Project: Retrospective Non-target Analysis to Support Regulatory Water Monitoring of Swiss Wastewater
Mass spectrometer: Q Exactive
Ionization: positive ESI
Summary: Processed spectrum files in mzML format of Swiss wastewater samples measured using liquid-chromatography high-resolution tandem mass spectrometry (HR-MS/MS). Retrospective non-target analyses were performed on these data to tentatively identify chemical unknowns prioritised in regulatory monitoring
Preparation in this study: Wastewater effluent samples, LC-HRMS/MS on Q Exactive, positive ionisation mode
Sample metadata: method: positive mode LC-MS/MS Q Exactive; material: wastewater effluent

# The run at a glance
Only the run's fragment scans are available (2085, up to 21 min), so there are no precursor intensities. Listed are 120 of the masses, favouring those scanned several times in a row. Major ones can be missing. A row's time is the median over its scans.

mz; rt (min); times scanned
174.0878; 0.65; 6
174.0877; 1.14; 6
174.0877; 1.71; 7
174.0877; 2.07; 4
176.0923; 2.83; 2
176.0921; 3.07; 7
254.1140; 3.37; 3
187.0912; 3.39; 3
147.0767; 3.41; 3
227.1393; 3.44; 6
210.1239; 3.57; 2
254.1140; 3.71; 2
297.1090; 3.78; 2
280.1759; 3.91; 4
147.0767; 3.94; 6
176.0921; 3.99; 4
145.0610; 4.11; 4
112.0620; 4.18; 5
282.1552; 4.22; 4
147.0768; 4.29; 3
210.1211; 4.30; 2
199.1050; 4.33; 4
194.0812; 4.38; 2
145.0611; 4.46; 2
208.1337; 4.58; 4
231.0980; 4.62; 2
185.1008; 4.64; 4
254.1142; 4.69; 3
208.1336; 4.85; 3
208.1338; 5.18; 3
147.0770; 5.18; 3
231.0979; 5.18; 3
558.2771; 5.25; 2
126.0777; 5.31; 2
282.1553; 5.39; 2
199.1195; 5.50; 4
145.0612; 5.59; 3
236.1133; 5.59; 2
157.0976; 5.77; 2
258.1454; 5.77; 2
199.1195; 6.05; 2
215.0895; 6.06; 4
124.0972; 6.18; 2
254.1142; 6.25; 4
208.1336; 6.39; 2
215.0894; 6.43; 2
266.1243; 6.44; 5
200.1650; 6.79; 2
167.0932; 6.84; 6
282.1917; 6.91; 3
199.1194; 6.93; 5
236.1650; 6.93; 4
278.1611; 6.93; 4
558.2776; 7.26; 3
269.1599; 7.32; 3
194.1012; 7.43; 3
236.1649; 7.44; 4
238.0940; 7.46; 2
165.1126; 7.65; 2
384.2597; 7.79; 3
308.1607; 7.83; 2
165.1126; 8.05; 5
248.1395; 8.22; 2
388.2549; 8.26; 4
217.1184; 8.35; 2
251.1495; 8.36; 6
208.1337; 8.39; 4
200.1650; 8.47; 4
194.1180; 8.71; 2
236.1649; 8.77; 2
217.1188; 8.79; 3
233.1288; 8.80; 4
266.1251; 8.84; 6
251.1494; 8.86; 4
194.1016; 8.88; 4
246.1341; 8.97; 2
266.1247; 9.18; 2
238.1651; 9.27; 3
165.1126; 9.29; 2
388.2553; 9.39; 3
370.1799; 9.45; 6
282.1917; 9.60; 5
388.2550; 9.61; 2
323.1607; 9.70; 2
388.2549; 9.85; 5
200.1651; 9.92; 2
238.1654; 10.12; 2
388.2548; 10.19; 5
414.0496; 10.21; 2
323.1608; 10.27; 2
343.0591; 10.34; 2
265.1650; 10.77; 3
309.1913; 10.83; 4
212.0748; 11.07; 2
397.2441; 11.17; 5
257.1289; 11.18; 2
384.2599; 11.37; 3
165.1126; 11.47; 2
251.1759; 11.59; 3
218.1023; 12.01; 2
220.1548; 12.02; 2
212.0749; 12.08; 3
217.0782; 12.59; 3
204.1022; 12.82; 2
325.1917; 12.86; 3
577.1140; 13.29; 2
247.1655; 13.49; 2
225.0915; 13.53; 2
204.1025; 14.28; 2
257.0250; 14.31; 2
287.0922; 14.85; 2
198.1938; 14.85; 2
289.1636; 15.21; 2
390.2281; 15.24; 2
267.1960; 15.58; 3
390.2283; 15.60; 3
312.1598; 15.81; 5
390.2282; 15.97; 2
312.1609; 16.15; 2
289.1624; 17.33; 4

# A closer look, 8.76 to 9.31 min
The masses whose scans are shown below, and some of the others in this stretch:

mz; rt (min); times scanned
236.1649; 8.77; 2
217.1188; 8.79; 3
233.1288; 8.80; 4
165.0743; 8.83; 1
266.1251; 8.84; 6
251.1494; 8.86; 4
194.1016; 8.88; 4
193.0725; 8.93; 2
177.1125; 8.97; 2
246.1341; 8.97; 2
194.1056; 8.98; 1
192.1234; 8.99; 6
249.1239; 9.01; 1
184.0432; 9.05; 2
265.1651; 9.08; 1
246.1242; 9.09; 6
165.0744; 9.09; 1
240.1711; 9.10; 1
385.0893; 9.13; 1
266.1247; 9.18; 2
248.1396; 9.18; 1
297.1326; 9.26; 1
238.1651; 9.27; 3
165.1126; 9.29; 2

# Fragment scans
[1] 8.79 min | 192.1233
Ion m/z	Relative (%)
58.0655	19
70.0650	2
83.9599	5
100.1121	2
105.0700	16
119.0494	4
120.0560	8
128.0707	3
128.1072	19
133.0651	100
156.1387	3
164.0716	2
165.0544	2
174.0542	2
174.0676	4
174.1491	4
Ion formula probably C8H18NO4+. The call may need more than this one scan.

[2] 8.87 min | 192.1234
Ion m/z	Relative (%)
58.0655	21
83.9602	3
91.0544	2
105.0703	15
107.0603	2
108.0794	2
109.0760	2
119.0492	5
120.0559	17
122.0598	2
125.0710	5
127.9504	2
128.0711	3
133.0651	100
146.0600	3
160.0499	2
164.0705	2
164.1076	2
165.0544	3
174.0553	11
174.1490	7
Ion formula probably C8H18NO4+. The call may need more than this one scan.

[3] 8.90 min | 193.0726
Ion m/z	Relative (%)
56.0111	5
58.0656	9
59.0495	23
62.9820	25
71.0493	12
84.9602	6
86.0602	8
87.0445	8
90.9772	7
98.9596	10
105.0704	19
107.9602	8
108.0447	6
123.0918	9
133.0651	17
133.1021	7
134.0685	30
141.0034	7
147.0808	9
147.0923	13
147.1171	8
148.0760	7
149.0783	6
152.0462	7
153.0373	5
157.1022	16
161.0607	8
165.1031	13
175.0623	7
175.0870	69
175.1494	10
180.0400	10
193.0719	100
Ion formula probably C8H9N4O2+. The call may need more than this one scan.

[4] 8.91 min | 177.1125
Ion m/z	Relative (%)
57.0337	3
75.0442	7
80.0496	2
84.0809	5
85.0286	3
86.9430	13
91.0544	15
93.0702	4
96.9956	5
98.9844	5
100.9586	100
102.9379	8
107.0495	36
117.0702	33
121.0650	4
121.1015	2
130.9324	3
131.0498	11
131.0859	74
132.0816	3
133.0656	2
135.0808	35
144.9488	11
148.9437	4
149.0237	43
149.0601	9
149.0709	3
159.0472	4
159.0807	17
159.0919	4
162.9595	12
Fragments with one fitting formula: 75.0442 C3H7O2+. No confident formula. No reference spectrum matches.

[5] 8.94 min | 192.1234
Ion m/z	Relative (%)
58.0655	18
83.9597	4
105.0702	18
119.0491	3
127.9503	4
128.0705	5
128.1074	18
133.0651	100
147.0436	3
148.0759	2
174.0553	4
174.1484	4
Ion formula probably C8H18NO4+. The call may need more than this one scan.

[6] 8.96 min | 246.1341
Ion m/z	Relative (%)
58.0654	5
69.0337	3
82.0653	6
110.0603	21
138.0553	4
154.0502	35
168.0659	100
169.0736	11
Fragments with one fitting formula: 110.0603 C6H8NO+, 82.0653 C5H8N+, 58.0654 C3H8N+. No confident formula. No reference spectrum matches.

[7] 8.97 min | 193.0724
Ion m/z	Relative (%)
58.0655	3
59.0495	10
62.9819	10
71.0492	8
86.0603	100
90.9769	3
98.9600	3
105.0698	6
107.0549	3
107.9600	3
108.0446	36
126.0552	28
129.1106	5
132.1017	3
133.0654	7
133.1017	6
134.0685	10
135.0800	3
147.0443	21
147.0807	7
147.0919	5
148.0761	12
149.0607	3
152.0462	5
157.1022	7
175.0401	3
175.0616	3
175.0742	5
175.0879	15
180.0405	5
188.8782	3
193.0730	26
Ion formula probably C8H9N4O2+. The call may need more than this one scan.

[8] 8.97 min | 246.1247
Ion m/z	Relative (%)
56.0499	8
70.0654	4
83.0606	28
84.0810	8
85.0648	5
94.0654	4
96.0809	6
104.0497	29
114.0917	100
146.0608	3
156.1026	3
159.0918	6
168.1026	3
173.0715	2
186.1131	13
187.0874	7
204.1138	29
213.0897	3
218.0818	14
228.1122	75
Neutral losses: C2H2O to 204.1138. Fragments with one fitting formula: 159.0918 C10H11N2+, 114.0917 C6H12NO+, 104.0497 C7H6N+, 96.0809 C6H10N+, 84.0810 C5H10N+, 83.0606 C4H7N2+, 56.0499 C3H6N+. No confident formula. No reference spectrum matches.

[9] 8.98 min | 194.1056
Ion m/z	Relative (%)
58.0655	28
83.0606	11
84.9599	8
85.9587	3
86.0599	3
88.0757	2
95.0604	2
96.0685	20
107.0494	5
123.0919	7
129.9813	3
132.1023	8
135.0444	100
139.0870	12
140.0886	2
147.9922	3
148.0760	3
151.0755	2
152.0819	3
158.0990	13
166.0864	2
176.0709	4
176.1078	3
Fragments with one fitting formula: 139.0870 C7H11N2O+, 123.0919 C7H11N2+, 83.0606 C4H7N2+, 58.0655 C3H8N+. No confident formula. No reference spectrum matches.

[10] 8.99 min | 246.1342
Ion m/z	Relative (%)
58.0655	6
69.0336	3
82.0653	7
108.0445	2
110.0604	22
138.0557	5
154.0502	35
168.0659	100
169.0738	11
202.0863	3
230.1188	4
Fragments with one fitting formula: 110.0604 C6H8NO+, 82.0653 C5H8N+, 58.0655 C3H8N+. No confident formula. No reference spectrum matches.

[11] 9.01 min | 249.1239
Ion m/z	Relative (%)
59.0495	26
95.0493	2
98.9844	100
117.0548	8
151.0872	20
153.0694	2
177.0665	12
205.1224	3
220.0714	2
Fragments with one fitting formula: 151.0872 C8H11N2O+, 117.0548 C5H9O3+, 59.0495 C3H7O+. No confident formula. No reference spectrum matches.

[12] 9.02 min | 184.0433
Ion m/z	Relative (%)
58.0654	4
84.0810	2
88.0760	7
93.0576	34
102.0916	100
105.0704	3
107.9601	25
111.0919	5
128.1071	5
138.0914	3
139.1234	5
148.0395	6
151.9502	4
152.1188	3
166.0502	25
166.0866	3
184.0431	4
No confident formula. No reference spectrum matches.

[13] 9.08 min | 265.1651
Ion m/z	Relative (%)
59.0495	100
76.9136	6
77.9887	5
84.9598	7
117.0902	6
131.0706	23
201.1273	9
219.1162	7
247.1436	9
Ion C12H25O6+, likely [M+H]+ of C12H24O6; structure open. This scan alone may not settle the call. Estimated probability 0.89.
Annotated peaks:
  131.0706 C6H11O3+
  59.0495 C3H7O+
Ranked candidates for C12H24O6 [M+H]+:
  18-Crown-6, C1COCCOCCOCCOCCOCCO1 (0.12)
  not listed (0.88)

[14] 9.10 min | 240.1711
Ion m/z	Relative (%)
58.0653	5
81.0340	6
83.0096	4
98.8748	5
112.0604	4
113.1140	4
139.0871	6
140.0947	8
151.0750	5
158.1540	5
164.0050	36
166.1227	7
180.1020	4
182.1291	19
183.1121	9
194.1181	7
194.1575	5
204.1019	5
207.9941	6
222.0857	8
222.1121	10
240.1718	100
Fragments with one fitting formula: 166.1227 C10H16NO+, 158.1540 C9H20NO+, 139.0871 C7H11N2O+, 81.0340 C5H5O+, 58.0653 C3H8N+. No confident formula. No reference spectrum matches.

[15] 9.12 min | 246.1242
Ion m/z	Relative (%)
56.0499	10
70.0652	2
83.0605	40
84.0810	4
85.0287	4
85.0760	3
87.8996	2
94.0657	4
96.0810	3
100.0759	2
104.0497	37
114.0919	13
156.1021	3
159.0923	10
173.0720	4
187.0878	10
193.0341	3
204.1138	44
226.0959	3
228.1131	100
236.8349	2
[M+H]+ of 4-Acetamidoantipyrine (C13H15N3O2); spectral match. CC(=O)Nc1c(C)n(C)n(-c2ccccc2)c1=O. Class: Azoles.
Annotated peaks:
  228.1131 C13H14N3O+
  204.1138 C11H14N3O+
  187.0878 C11H11N2O+
  173.0720 C10H9N2O+
  159.0923 C10H11N2+
  104.0497 C7H6N+
  96.0810 C6H10N+
  94.0657 C6H8N+
  85.0760 C4H9N2+
  83.0605 C4H7N2+
  56.0499 C3H6N+

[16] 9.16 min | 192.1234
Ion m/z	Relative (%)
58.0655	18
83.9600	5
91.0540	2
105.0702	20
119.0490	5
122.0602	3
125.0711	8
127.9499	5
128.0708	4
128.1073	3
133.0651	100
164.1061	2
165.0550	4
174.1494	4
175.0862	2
Ion formula probably C8H18NO4+. The call may need more than this one scan.

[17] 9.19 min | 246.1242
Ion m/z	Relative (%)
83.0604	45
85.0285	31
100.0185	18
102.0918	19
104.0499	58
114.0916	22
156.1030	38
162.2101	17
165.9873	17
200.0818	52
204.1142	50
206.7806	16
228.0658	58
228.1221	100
Neutral losses: C2H2O to 204.1142, C2H6O to 200.0818. Fragments with one fitting formula: 114.0916 C6H12NO+, 104.0499 C7H6N+, 102.0918 C5H12NO+, 85.0285 C4H5O2+, 83.0604 C4H7N2+. No confident formula. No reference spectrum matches.

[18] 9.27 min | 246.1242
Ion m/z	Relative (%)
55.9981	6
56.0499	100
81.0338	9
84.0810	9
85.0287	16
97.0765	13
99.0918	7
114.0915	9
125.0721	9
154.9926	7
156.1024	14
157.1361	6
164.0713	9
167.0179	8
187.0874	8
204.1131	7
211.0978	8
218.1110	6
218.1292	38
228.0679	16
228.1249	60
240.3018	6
Neutral losses: CO to 218.1292. Fragments with one fitting formula: 156.1024 C8H14NO2+, 114.0915 C6H12NO+, 99.0918 C5H11N2+, 97.0765 C5H9N2+, 85.0287 C4H5O2+, 84.0810 C5H10N+, 81.0338 C5H5O+, 56.0499 C3H6N+. No confident formula. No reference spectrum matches.

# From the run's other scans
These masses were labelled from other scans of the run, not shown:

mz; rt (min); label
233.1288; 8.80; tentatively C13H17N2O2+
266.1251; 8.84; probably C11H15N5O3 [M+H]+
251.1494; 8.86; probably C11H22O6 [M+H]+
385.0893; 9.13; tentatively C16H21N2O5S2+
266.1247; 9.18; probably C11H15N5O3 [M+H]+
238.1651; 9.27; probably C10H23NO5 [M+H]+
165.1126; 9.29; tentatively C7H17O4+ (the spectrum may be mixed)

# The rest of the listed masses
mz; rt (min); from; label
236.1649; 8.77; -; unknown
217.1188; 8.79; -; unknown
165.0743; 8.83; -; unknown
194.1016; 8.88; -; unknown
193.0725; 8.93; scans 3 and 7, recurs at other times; tentatively C8H9N4O2+ (perhaps background, or a peak's tail)
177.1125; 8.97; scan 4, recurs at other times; unknown (perhaps background, or a peak's tail)
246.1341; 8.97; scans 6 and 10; unknown
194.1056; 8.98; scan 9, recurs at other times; unknown (perhaps background, or a peak's tail)
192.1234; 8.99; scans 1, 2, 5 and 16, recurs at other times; tentatively C8H18NO4+ (perhaps background, or a peak's tail)
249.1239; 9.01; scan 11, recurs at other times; unknown (perhaps background, or a peak's tail)
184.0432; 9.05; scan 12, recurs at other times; unknown (perhaps background, or a peak's tail)
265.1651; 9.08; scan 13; probably C12H24O6 [M+H]+
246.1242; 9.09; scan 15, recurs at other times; putatively 4-Acetamidoantipyrine, C13H15N3O2 [M+H]+ (perhaps background, or a peak's tail)
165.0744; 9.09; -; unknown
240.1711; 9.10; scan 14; unknown
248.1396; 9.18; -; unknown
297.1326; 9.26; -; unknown